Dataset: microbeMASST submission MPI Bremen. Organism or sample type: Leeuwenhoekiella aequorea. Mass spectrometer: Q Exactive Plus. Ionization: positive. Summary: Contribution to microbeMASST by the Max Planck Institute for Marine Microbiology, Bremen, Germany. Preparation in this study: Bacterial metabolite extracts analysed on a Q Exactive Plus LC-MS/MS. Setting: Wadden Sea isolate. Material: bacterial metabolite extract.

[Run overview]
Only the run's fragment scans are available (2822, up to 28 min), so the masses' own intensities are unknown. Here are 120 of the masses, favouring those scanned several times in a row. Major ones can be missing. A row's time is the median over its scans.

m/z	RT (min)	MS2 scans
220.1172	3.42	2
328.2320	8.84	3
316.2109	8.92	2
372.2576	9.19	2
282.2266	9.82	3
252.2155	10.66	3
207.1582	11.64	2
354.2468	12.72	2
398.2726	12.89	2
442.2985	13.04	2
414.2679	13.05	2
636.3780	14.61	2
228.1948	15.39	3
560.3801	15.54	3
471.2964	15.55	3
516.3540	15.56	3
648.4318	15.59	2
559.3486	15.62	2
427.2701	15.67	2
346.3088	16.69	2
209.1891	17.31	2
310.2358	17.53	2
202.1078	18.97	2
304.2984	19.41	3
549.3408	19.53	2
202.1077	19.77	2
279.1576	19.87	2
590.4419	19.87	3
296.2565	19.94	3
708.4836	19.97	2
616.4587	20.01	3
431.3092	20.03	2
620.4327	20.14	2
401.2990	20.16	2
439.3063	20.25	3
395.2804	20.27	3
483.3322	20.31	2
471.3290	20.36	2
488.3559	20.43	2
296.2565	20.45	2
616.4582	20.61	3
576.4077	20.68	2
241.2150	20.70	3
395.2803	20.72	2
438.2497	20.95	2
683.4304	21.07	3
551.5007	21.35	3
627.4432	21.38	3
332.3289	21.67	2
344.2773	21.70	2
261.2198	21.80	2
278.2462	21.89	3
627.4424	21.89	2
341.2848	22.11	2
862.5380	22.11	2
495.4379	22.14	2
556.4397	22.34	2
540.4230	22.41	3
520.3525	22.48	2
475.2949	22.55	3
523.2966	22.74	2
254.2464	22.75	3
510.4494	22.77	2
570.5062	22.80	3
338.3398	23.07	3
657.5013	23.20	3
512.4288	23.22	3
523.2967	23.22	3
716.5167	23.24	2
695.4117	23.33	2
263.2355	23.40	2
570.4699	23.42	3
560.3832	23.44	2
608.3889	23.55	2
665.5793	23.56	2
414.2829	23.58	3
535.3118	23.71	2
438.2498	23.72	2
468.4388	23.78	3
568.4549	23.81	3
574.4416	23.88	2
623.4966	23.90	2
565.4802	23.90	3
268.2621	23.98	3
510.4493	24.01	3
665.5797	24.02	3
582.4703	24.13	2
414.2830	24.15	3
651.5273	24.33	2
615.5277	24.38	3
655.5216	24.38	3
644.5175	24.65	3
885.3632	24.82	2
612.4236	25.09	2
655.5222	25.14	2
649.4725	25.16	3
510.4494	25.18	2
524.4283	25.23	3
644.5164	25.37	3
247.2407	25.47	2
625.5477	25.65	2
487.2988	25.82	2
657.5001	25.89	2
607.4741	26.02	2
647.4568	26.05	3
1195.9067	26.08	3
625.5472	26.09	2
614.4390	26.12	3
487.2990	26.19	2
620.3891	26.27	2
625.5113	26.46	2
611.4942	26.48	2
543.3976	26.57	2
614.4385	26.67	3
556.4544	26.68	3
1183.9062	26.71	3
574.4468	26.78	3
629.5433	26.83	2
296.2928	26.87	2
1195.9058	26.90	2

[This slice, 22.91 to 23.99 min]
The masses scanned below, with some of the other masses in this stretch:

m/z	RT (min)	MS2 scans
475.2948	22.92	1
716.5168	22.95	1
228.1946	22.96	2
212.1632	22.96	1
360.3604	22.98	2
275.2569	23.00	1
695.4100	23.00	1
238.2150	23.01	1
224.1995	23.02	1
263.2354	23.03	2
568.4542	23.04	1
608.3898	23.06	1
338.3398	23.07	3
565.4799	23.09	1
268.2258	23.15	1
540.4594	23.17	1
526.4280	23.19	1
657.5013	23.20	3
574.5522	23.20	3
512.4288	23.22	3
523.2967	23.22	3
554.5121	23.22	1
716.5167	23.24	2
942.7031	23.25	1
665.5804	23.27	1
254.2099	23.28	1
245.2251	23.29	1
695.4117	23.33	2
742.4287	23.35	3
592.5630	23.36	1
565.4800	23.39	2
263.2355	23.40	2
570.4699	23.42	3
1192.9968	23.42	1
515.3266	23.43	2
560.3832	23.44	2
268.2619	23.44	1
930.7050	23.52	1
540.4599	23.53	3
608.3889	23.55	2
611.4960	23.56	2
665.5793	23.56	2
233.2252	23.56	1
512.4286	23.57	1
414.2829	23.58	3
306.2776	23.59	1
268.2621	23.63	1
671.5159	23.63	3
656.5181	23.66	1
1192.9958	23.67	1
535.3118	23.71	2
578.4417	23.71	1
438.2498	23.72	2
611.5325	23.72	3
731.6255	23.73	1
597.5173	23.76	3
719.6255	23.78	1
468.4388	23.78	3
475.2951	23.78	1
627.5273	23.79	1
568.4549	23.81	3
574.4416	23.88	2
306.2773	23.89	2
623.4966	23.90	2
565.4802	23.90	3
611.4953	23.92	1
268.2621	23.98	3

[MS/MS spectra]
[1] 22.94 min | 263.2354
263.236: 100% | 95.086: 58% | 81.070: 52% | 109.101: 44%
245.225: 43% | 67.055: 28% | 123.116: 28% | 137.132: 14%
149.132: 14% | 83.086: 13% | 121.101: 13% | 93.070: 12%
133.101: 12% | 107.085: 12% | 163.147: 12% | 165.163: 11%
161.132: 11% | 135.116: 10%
Composition C18H31O+; not identified further. Confidence 1.00. Class: Fatty Acyls.
Assigned peaks: 263.236 = C18H31O+ (precursor); 245.225 = C18H29+ (H2O lost); 165.163 = C12H21+ (C6H10O lost); 163.147 = C12H19+; 161.132 = C12H17+; 149.132 = C11H17+; 137.132 = C10H17+; 135.116 = C10H15+; 133.101 = C10H13+; 123.116 = C9H15+; 121.101 = C9H13+; 109.101 = C8H13+; 107.085 = C8H11+; 95.086 = C7H11+; 93.070 = C7H9+; 83.086 = C6H11+; 81.070 = C6H9+; 67.055 = C5H7+

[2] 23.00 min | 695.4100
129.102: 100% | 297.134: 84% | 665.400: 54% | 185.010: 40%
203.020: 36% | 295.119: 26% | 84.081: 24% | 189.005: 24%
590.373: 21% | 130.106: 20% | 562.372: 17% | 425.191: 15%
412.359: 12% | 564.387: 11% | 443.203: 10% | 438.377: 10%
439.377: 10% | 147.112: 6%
Low-mass fragments fit 147.112 C6H15N2O2+, 129.102 C6H13N2O+, 84.081 C5H10N+. Commonly read as 84.081 (lysine or pipecolate immonium), though other structures fit. Formula: undetermined. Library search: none.

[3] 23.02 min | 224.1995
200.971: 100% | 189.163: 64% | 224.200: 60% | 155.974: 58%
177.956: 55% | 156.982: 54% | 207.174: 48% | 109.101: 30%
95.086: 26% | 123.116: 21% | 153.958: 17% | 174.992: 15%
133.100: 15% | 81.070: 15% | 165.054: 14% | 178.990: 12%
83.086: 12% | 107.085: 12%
Composition C14H26NO+; not identified further. Much of the strong signal is not assigned to this ion.

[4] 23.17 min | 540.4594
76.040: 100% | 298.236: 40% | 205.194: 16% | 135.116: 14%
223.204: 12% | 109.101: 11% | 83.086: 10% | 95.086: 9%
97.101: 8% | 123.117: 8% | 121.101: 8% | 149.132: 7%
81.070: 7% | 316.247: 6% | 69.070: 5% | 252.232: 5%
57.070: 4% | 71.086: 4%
Composition C32H62NO5+; not identified further. Confidence 1.00. Class: Carboxylic acids and derivatives.
Assigned peaks: 316.247 = C17H34NO4+; 298.236 = C17H32NO3+; 252.232 = C16H30NO+; 223.204 = C15H27O+; 205.194 = C15H25+; 149.132 = C11H17+; 135.116 = C10H15+; 123.117 = C9H15+; 121.101 = C9H13+; 109.101 = C8H13+; 97.101 = C7H13+; 95.086 = C7H11+; 83.086 = C6H11+; 81.070 = C6H9+; 76.040 = C2H6NO2+; 71.086 = C5H11+; 69.070 = C5H9+; 57.070 = C4H9+

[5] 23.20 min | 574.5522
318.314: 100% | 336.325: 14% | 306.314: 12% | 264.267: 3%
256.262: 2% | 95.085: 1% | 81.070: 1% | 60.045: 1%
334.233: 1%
Composition C38H72NO2+; not identified further. Confidence 1.00.
Assigned peaks: 336.325 = C22H42NO+; 318.314 = C22H40N+; 306.314 = C21H40N+

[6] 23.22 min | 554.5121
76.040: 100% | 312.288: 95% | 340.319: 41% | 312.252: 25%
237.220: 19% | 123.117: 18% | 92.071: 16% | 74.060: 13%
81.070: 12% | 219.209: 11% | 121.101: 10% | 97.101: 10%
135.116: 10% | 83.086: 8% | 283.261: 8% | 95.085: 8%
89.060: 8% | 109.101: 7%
Likely formula C34H67NO4 ([M+H]+, ion C34H68NO4+). Confidence 0.98. Class: Carboxylic acids and derivatives.
Assigned peaks: 340.319 = C21H42NO2+; 312.288 = C19H38NO2+; 312.252 = C18H34NO3+; 237.220 = C16H29O+; 219.209 = C16H27+; 135.116 = C10H15+; 123.117 = C9H15+; 121.101 = C9H13+; 109.101 = C8H13+; 97.101 = C7H13+; 95.085 = C7H11+; 92.071 = C3H10NO2+; 83.086 = C6H11+; 81.070 = C6H9+; 76.040 = C2H6NO2+; 74.060 = C3H8NO+

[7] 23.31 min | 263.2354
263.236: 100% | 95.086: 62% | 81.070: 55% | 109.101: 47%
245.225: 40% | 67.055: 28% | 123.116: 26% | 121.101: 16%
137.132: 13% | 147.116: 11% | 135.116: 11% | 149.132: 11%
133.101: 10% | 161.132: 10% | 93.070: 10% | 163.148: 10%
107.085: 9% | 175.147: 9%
Composition C18H31O+; not identified further. Confidence 1.00. Class: Fatty Acyls.
Assigned peaks: 263.236 = C18H31O+ (precursor); 245.225 = C18H29+ (H2O lost); 175.147 = C13H19+ (C5H12O lost); 163.148 = C12H19+; 161.132 = C12H17+; 149.132 = C11H17+; 147.116 = C11H15+; 137.132 = C10H17+; 135.116 = C10H15+; 133.101 = C10H13+; 123.116 = C9H15+; 121.101 = C9H13+; 109.101 = C8H13+; 107.085 = C8H11+; 95.086 = C7H11+; 93.070 = C7H9+; 81.070 = C6H9+; 67.055 = C5H7+

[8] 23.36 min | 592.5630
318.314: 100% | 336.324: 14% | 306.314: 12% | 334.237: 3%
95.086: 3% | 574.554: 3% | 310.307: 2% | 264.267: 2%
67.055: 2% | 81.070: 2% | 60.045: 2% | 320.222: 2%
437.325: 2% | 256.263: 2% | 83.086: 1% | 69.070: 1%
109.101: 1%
Likely formula C38H73NO3 ([M+H]+, ion C38H74NO3+). Confidence 0.98.
Assigned peaks: 336.324 = C22H42NO+; 318.314 = C22H40N+; 306.314 = C21H40N+

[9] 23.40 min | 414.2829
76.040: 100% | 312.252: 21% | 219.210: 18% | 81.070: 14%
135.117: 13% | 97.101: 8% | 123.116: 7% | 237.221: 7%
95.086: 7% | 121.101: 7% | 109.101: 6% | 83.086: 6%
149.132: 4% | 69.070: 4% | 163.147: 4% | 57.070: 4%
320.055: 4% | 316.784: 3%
Likely formula C22H39NO6 ([M+H]+, ion C22H40NO6+). Confidence 0.97. Class: Carboxylic acids and derivatives.
Assigned peaks: 312.252 = C18H34NO3+; 237.221 = C16H29O+; 219.210 = C16H27+; 149.132 = C11H17+; 135.117 = C10H15+; 123.116 = C9H15+; 121.101 = C9H13+; 109.101 = C8H13+; 97.101 = C7H13+; 95.086 = C7H11+; 83.086 = C6H11+; 81.070 = C6H9+; 76.040 = C2H6NO2+; 69.070 = C5H9+

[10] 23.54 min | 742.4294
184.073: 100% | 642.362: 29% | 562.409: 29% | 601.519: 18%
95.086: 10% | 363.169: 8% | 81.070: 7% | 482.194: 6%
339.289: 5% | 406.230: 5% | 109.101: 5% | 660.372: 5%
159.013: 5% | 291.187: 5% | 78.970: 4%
Low-mass fragments fit 109.101 C8H13+, 95.086 C7H11+, 81.070 C6H9+. Formula: undetermined. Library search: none.

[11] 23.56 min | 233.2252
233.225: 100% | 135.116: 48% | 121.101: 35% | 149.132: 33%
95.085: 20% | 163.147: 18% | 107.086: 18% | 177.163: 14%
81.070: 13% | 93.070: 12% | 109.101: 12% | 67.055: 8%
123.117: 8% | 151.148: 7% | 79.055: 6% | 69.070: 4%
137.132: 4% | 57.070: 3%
Composition C17H29+; not identified further. Possibly formed in the source. Confidence 1.00.
Assigned peaks: 233.225 = C17H29+ (precursor); 177.163 = C13H21+ (C4H8 lost); 163.147 = C12H19+ (C5H10 lost); 151.148 = C11H19+ (C6H10 lost); 149.132 = C11H17+ (C6H12 lost); 137.132 = C10H17+ (C7H12 lost); 135.116 = C10H15+ (C7H14 lost); 123.117 = C9H15+; 121.101 = C9H13+; 109.101 = C8H13+; 107.086 = C8H11+; 95.085 = C7H11+; 93.070 = C7H9+; 81.070 = C6H9+; 79.055 = C6H7+; 69.070 = C5H9+; 67.055 = C5H7+; 57.070 = C4H9+

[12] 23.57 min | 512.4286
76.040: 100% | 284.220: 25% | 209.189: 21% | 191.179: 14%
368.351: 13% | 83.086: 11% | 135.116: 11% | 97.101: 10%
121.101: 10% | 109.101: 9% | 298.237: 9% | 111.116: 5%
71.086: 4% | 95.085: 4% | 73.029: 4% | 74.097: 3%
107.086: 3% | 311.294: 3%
Composition C30H58NO5+; not identified further. Confidence 1.00. Class: Carboxylic acids and derivatives.
Assigned peaks: 368.351 = C23H46NO2+; 298.237 = C17H32NO3+; 209.189 = C14H25O+; 191.179 = C14H23+; 135.116 = C10H15+; 121.101 = C9H13+; 111.116 = C8H15+; 109.101 = C8H13+; 97.101 = C7H13+; 95.085 = C7H11+; 83.086 = C6H11+; 76.040 = C2H6NO2+; 71.086 = C5H11+

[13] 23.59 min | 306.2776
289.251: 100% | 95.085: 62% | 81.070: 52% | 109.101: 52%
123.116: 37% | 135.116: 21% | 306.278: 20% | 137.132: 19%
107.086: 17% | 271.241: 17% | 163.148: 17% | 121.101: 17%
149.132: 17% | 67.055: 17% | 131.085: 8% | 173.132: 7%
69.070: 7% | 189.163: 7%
Composition C20H36NO+; not identified further. Confidence 0.99.
Assigned peaks: 306.278 = C20H36NO+ (precursor); 289.251 = C20H33O+ (NH3 lost); 271.241 = C20H31+ (H2O + NH3 lost); 189.163 = C14H21+; 163.148 = C12H19+; 149.132 = C11H17+; 137.132 = C10H17+; 135.116 = C10H15+; 131.085 = C10H11+; 123.116 = C9H15+; 121.101 = C9H13+; 109.101 = C8H13+; 107.086 = C8H11+; 95.085 = C7H11+; 81.070 = C6H9+; 69.070 = C5H9+; 67.055 = C5H7+

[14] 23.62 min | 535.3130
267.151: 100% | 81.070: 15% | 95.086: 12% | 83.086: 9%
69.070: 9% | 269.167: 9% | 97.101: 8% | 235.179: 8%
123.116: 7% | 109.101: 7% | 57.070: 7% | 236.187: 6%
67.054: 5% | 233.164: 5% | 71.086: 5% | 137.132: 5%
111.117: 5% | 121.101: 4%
Low-mass fragments fit 123.116 C9H15+, 109.101 C8H13+, 97.101 C7H13+, 95.086 C7H11+, 83.086 C6H11+, 81.070 C6H9+, 71.086 C5H11+, 69.070 C5H9+, 67.054 C5H7+. Formula: undetermined. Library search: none.

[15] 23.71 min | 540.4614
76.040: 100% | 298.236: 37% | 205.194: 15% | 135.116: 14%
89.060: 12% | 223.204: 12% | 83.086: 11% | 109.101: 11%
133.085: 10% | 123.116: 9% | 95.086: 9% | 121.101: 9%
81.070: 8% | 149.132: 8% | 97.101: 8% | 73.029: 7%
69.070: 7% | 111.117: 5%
Tentatively CC(C)CCCCCCCCCCCC(=O)OC(CCCCCCCCCC(C)C)CC(=O)NCC(=O)O or a related isomer (C32H61NO5, [M+H]+). Confidence 0.52.
Assigned peaks: 298.236 = C17H32NO3+; 223.204 = C15H27O+; 205.194 = C15H25+; 149.132 = C11H17+; 135.116 = C10H15+; 123.116 = C9H15+; 121.101 = C9H13+; 111.117 = C8H15+; 109.101 = C8H13+; 97.101 = C7H13+; 95.086 = C7H11+; 83.086 = C6H11+; 81.070 = C6H9+; 76.040 = C2H6NO2+; 73.029 = C3H5O2+; 69.070 = C5H9+
Ranked candidates for C32H61NO5 [M+H]+: CC(C)CCCCCCCCCCCC(=O)OC(CCCCCCCCCC(C)C)CC(=O)NCC(=O)O 36%; 2-(8-pentadecanoyloxypentadecanoylamino)acetic acid, CCCCCCCCCCCCCCC(=O)OC(CCCCCCC)CCCCCCC(=O)NCC(=O)O 6%; CC(C)CCCCCCCCCCC(=O)OC(CCCCCCCCCCC(C)C)CC(=O)NCC(=O)O 4%; none of these 54%

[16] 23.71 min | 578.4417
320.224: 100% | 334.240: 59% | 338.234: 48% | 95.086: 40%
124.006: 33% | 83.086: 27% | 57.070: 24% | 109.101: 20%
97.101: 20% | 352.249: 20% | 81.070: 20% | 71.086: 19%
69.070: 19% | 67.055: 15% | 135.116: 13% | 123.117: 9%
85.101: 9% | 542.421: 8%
Likely formula C31H63NO6S ([M+H]+, ion C31H64NO6S+). Confidence 0.95. Class: Fatty Acyls.
Assigned peaks: 542.421 = C31H60NO4S+ (2 H2O lost); 334.240 = C17H36NO3S+; 320.224 = C16H34NO3S+; 124.006 = C2H6NO3S+; 123.117 = C9H15+; 109.101 = C8H13+; 97.101 = C7H13+; 95.086 = C7H11+; 85.101 = C6H13+; 83.086 = C6H11+; 81.070 = C6H9+; 71.086 = C5H11+; 69.070 = C5H9+; 67.055 = C5H7+; 57.070 = C4H9+
Ranked candidates for C31H63NO6S [M+H]+: CCCCCCCCCCCCCC(O)C(=O)NC(CS(=O)(=O)O)C(O)CCCCCCCCCCCCC 12%; CC(C)CCCCCCCCCCC(O)C(=O)NC(CS(=O)(=O)O)C(O)CCCCCCCCCCC(C)C (in silico) 8%; none of these 80%

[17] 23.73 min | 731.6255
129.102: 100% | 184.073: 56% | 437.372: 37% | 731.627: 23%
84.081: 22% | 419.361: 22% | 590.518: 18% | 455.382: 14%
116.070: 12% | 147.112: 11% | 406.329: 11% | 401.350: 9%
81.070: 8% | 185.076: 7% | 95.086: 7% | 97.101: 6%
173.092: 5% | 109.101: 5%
Low-mass fragments fit 173.092 C7H13N2O3+, 147.112 C6H15N2O2+, 129.102 C6H13N2O+, 116.070 C5H10NO2+, 97.101 C7H13+, 95.086 C7H11+, 84.081 C5H10N+, 81.070 C6H9+. Commonly read as 84.081 (lysine or pipecolate immonium), though other structures fit. Formula: undetermined. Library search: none.

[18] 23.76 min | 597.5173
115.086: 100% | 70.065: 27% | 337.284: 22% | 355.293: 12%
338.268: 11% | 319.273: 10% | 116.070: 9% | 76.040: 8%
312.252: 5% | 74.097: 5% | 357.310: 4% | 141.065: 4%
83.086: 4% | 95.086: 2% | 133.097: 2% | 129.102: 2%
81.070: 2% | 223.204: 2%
Likely formula C35H68N2O5 ([M+H]+, ion C35H69N2O5+). Confidence 0.98.
Assigned peaks: 357.310 = C20H41N2O3+; 338.268 = C20H36NO3+; 337.284 = C20H37N2O2+; 319.273 = C20H35N2O+; 312.252 = C18H34NO3+; 116.070 = C5H10NO2+; 115.086 = C5H11N2O+; 76.040 = C2H6NO2+; 74.097 = C4H12N+; 70.065 = C4H8N+
Ranked candidates for C35H68N2O5 [M+H]+: CCCCCCCCCCCCC(CC(=O)NC(CCCN)C(=O)O)OC(=O)CCCCCCCCCCCC(C)C (in silico) 10%; CC(C)CCCCCCCCCCCC(=O)OC(CCCCCCCCCC(C)C)CC(=O)NC(CCCN)C(=O)O (in silico) 5%; CCCCCCCCCCCCCCC(=O)OC(CCCCCCC)CCCCCCC(=O)NC(CCCN)C(=O)O 3%; 5-amino-2-(9-undecanoyloxynonadecanoylamino)pentanoic acid, CCCCCCCCCCC(=O)OC(CCCCCCCCCC)CCCCCCCC(=O)NC(CCCN)C(=O)O 3%; none of these 79%

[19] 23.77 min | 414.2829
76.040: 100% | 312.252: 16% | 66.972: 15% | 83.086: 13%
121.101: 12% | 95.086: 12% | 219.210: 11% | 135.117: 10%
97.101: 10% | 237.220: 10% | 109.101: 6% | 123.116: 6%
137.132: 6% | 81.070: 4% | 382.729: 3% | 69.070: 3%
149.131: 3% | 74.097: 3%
Likely formula C22H39NO6 ([M+H]+, ion C22H40NO6+). Confidence 0.96. Class: Carboxylic acids and derivatives.
Assigned peaks: 312.252 = C18H34NO3+; 219.210 = C16H27+; 137.132 = C10H17+; 135.117 = C10H15+; 123.116 = C9H15+; 121.101 = C9H13+; 109.101 = C8H13+; 97.101 = C7H13+; 95.086 = C7H11+; 83.086 = C6H11+; 76.040 = C2H6NO2+

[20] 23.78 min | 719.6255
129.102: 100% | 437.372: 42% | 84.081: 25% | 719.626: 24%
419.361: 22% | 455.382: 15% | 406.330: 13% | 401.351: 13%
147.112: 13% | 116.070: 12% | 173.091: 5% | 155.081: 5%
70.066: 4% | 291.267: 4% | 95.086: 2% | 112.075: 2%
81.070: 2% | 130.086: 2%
Tentatively CCCCCCCC=CCCCCCCCC(=O)OC(CCCC=CCCCCCCCC)CCCCCCCC(=O)NC(CCCN)C(=O)O or a related isomer (C44H82N2O5, [M+H]+). Confidence 0.52. Class: Carboxylic acids and derivatives.
Assigned peaks: 719.626 = C44H83N2O5+ (precursor); 455.382 = C26H51N2O4+; 437.372 = C26H49N2O3+; 419.361 = C26H47N2O2+; 406.330 = C25H44NO3+; 401.351 = C26H45N2O+; 173.091 = C7H13N2O3+; 155.081 = C7H11N2O2+; 147.112 = C6H15N2O2+; 129.102 = C6H13N2O+; 116.070 = C5H10NO2+; 84.081 = C5H10N+; 70.066 = C4H8N+

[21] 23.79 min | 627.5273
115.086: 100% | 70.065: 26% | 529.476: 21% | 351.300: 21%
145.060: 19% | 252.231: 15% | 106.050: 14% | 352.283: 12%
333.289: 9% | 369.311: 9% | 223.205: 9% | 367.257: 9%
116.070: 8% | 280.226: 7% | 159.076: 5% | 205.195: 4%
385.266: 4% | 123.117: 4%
Likely formula C36H70N2O6 ([M+H]+, ion C36H71N2O6+). Confidence 0.77.
Assigned peaks: 369.311 = C21H41N2O3+; 352.283 = C21H38NO3+; 351.300 = C21H39N2O2+; 333.289 = C21H37N2O+; 280.226 = C17H30NO2+; 252.231 = C16H30NO+; 223.205 = C15H27O+; 205.195 = C15H25+; 159.076 = C6H11N2O3+; 145.060 = C5H9N2O3+; 123.117 = C9H15+; 116.070 = C5H10NO2+; 115.086 = C5H11N2O+; 106.050 = C3H8NO3+; 70.065 = C4H8N+

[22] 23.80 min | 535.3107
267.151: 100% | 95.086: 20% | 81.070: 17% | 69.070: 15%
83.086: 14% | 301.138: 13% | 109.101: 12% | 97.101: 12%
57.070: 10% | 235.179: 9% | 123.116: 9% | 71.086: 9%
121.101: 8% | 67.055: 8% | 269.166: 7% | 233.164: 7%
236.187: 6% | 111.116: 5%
Low-mass fragments fit 123.116 C9H15+, 121.101 C9H13+, 111.116 C8H15+, 109.101 C8H13+, 97.101 C7H13+, 95.086 C7H11+, 83.086 C6H11+, 81.070 C6H9+, 71.086 C5H11+, 69.070 C5H9+, 67.055 C5H7+. Formula: undetermined. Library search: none.

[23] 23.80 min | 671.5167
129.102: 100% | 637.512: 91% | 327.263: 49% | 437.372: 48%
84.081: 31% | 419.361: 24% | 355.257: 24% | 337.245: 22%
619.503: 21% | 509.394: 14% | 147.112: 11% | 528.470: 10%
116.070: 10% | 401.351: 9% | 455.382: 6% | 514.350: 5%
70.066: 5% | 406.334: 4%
Tentative composition C37H71N2O8+. Another ion of the same compound would help confirm this. Confidence 0.50.
Assigned peaks: 509.394 = C29H53N2O5+; 455.382 = C26H51N2O4+; 437.372 = C26H49N2O3+; 419.361 = C26H47N2O2+; 327.263 = C18H35N2O3+; 147.112 = C6H15N2O2+; 129.102 = C6H13N2O+; 116.070 = C5H10NO2+; 84.081 = C5H10N+; 70.066 = C4H8N+

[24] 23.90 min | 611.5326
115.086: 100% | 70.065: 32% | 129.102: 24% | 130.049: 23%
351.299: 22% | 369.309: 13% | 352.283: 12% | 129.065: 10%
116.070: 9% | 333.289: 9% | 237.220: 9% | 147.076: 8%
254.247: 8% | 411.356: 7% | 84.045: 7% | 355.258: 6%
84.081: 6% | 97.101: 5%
Tentatively 5-amino-2-(9-undecanoyloxyicosanoylamino)pentanoic acid, CCCCCCCCCCCC(CCCCCCCC(=O)NC(CCCN)C(=O)O)OC(=O)CCCCCCCCCC or a related isomer (C36H70N2O5, [M+H]+). Confidence 0.52. Class: Carboxylic acids and derivatives.
Assigned peaks: 369.309 = C21H41N2O3+; 355.258 = C19H35N2O4+; 352.283 = C21H38NO3+; 351.299 = C21H39N2O2+; 333.289 = C21H37N2O+; 254.247 = C16H32NO+; 237.220 = C16H29O+; 147.076 = C5H11N2O3+; 130.049 = C5H8NO3+; 129.102 = C6H13N2O+; 129.065 = C5H9N2O2+; 116.070 = C5H10NO2+; 115.086 = C5H11N2O+; 97.101 = C7H13+; 84.081 = C5H10N+; 84.045 = C4H6NO+; 70.065 = C4H8N+

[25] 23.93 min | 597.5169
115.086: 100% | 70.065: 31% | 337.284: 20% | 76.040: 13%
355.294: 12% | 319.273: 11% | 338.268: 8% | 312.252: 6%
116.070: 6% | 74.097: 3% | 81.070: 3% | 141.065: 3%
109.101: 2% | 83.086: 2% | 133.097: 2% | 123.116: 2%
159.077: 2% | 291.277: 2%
Tentatively 5-amino-2-(9-decanoyloxyicosanoylamino)pentanoic acid, CCCCCCCCCCCC(CCCCCCCC(=O)NC(CCCN)C(=O)O)OC(=O)CCCCCCCCC or a related isomer (C35H68N2O5, [M+H]+). Confidence 0.52. Class: Carboxylic acids and derivatives.
Assigned peaks: 355.294 = C20H39N2O3+; 338.268 = C20H36NO3+; 337.284 = C20H37N2O2+; 319.273 = C20H35N2O+; 312.252 = C18H34NO3+; 116.070 = C5H10NO2+; 115.086 = C5H11N2O+; 76.040 = C2H6NO2+; 70.065 = C4H8N+

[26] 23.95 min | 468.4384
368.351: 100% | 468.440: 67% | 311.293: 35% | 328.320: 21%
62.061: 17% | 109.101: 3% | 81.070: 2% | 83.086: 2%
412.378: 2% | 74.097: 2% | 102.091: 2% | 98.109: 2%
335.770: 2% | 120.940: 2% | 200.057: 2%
Tentatively CCCCCCCCCCCCCCCCCC(=O)OCCN1C(C)(C)CC(O)CC1(C)C or a related isomer (C29H57NO3, [M+H]+). Confidence 0.70. Class: Fatty Acyls.
Assigned peaks: 468.440 = C29H58NO3+ (precursor); 368.351 = C23H46NO2+; 328.320 = C20H42NO2+; 311.293 = C20H39O2+; 62.061 = C2H8NO+

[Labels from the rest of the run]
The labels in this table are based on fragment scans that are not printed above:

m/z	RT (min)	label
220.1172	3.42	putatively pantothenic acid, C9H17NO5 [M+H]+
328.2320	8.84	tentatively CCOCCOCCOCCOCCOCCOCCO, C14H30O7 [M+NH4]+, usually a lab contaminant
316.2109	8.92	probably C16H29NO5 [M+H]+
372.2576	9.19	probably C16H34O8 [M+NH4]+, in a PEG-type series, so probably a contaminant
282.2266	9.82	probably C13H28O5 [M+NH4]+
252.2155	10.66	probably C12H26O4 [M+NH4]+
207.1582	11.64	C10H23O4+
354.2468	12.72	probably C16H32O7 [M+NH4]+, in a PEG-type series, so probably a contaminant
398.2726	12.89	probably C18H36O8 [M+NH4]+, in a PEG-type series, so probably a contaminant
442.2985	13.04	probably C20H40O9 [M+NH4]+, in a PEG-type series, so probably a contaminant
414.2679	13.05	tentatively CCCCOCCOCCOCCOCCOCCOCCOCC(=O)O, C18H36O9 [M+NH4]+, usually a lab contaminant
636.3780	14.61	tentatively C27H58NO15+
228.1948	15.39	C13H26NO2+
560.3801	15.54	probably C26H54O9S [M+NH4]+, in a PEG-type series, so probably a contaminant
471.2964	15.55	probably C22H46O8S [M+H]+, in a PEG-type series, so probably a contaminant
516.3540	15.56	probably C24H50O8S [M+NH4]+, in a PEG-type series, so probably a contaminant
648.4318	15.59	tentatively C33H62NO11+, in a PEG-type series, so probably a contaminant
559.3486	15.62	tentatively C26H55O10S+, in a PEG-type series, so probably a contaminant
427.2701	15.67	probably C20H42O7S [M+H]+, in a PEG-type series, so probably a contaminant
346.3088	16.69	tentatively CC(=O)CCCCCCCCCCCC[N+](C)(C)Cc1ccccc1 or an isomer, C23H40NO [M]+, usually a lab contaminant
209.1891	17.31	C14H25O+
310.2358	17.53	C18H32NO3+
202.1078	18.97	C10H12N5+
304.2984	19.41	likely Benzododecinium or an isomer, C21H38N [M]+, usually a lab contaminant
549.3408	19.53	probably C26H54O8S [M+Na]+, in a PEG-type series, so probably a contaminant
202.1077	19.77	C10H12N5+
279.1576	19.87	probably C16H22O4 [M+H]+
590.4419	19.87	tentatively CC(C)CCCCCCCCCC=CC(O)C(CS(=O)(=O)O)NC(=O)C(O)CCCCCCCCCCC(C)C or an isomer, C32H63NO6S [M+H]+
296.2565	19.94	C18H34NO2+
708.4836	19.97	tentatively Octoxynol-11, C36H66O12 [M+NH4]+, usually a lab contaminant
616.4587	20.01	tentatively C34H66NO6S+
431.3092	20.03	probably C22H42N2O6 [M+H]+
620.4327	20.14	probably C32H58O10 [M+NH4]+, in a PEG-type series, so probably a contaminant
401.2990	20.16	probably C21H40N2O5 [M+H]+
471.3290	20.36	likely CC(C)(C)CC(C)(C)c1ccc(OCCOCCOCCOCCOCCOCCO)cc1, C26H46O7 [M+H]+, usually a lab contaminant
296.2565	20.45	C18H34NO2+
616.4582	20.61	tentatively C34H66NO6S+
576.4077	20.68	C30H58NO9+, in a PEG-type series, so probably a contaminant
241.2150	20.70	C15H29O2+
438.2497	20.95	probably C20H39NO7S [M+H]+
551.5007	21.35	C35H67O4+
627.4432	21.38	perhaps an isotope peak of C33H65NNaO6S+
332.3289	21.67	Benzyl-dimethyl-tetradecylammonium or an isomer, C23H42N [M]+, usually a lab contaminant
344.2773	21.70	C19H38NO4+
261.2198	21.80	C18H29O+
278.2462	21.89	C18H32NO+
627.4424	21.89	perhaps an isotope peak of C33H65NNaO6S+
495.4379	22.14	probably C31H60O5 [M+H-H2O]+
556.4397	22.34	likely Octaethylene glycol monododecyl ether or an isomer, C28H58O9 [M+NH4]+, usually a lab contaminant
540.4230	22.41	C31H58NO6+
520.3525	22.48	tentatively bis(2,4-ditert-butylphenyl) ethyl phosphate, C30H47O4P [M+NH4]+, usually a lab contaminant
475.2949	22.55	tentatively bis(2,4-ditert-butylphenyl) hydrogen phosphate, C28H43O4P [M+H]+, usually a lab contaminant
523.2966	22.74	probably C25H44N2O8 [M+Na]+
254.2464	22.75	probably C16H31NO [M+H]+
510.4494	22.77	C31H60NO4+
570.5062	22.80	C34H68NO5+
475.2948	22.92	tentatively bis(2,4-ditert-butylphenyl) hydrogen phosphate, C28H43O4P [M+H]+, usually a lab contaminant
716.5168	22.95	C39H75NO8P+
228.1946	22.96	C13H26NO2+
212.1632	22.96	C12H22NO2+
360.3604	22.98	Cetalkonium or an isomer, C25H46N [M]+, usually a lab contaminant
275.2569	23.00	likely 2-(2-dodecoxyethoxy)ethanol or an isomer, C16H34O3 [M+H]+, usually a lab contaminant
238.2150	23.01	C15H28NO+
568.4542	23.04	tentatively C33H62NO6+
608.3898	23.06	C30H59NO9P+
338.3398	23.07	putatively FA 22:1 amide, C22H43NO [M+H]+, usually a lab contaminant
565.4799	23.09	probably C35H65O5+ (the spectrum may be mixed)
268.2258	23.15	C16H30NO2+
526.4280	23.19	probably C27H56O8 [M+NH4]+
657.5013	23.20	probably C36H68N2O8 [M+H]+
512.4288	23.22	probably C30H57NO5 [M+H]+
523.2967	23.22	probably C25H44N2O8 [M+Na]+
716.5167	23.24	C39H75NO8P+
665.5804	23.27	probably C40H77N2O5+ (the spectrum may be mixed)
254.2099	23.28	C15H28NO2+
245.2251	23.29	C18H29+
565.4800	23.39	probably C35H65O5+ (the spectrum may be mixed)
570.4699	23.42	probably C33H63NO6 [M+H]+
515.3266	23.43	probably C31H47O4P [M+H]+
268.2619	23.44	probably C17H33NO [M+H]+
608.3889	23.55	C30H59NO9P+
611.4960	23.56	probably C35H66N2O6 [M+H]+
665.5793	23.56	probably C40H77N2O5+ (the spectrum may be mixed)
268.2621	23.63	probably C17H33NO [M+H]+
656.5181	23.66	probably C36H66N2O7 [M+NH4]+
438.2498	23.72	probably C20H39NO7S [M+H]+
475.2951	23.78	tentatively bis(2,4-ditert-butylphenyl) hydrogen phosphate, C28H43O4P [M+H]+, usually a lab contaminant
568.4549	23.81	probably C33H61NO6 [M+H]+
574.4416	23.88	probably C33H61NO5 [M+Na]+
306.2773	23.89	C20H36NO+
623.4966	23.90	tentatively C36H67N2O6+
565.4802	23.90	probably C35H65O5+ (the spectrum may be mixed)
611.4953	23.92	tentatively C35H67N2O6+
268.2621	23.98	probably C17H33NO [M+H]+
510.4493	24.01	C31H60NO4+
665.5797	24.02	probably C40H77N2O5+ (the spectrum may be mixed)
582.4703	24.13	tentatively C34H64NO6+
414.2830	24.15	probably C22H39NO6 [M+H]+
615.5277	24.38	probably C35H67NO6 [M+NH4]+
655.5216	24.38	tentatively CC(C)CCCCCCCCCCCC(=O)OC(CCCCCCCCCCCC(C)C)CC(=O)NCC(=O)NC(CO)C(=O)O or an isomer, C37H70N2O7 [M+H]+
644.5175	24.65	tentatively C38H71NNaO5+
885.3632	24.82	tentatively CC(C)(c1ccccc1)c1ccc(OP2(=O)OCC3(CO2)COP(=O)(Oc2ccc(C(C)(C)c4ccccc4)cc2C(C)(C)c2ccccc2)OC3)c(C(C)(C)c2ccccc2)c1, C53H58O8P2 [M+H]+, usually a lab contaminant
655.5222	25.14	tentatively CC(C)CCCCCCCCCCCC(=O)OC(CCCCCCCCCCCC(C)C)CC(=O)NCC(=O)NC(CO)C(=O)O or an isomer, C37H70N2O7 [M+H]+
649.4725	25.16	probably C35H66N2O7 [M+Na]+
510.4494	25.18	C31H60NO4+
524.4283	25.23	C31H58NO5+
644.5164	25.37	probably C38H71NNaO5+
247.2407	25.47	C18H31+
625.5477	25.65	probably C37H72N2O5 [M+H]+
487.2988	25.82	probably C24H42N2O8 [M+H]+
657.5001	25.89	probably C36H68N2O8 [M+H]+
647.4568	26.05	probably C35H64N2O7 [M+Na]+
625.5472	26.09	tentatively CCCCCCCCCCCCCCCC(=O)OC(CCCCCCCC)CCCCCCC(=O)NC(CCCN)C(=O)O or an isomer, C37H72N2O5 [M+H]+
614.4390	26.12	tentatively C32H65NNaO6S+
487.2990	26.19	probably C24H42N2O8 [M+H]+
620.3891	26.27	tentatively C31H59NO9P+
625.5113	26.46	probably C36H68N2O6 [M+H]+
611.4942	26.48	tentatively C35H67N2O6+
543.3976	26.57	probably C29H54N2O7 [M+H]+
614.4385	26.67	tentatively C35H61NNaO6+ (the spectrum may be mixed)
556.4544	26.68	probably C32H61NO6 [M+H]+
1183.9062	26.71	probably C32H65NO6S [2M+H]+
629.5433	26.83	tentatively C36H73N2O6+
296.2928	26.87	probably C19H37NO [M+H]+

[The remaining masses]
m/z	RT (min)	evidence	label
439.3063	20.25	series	likely an ethoxylated polymer, in a series with steps of C2H4O
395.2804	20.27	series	likely an ethoxylated polymer, in a series with steps of C2H4O
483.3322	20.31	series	likely an ethoxylated polymer, in a series with steps of C2H4O
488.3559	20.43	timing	probably [M+NH4]+ of the molecule that gives 471.3290 (C26H46O7), usually a lab contaminant
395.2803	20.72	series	likely an ethoxylated polymer, in a series with steps of C2H4O
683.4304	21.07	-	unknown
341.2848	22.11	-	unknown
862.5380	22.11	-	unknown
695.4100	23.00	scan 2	unknown
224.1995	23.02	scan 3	probably C14H26NO+ (the spectrum may be mixed)
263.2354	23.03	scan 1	C18H31O+
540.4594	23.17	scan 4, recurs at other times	C32H62NO5+ (perhaps background, or a peak's tail)
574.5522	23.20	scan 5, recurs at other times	C38H72NO2+ (perhaps background, or a peak's tail)
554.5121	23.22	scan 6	probably C34H67NO4 [M+H]+
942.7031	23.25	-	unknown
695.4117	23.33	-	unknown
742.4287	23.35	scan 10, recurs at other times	unknown (perhaps background, or a peak's tail)
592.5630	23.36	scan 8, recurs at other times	probably C38H73NO3 [M+H]+ (perhaps background, or a peak's tail)
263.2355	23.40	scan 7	C18H31O+
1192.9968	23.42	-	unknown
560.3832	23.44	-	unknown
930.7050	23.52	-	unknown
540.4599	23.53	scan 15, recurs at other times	tentatively CC(C)CCCCCCCCCCCC(=O)OC(CCCCCCCCCC(C)C)CC(=O)NCC(=O)O or an isomer, C32H61NO5 [M+H]+ (perhaps background, or a peak's tail)
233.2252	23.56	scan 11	C17H29+
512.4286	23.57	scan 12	C30H58NO5+
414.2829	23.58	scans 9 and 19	probably C22H39NO6 [M+H]+
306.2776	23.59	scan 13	C20H36NO+
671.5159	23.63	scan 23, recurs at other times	tentatively C37H71N2O8+ (perhaps background, or a peak's tail)
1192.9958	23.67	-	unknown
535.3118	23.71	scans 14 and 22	unknown
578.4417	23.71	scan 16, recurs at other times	probably C31H63NO6S [M+H]+ (perhaps background, or a peak's tail)
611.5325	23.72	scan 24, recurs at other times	tentatively 5-amino-2-(9-undecanoyloxyicosanoylamino)pentanoic acid or an isomer, C36H70N2O5 [M+H]+ (perhaps background, or a peak's tail)
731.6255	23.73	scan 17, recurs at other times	unknown (perhaps background, or a peak's tail)
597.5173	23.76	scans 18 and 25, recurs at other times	tentatively 5-amino-2-(9-decanoyloxyicosanoylamino)pentanoic acid or an isomer, C35H68N2O5 [M+H]+ (perhaps background, or a peak's tail)
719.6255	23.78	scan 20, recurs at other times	tentatively CCCCCCCC=CCCCCCCCC(=O)OC(CCCC=CCCCCCCCC)CCCCCCCC(=O)NC(CCCN)C(=O)O or an isomer, C44H82N2O5 [M+H]+ (perhaps background, or a peak's tail)
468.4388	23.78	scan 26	tentatively CCCCCCCCCCCCCCCCCC(=O)OCCN1C(C)(C)CC(O)CC1(C)C or an isomer, C29H57NO3 [M+H]+, usually a lab contaminant
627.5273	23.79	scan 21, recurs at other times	probably C36H70N2O6 [M+H]+ (perhaps background, or a peak's tail)
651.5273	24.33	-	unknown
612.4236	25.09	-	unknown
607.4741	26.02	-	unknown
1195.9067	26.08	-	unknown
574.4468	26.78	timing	probably [M+H-H2O]+ of the molecule that gives 1183.9062 (C32H65NO6S)
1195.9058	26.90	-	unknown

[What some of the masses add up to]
- At 20.36 min, 2 masses probably come from one molecule, likely CC(C)(C)CC(C)(C)c1ccc(OCCOCCOCCOCCOCCOCCO)cc1 (C26H46O7), usually a lab contaminant: 471.3290 [M+H]+ and 488.3559 [M+NH4]+.
- At 26.71 min, 2 masses probably come from one molecule, C32H65NO6S: 1183.9062 [2M+H]+ and 574.4468 [M+H-H2O]+.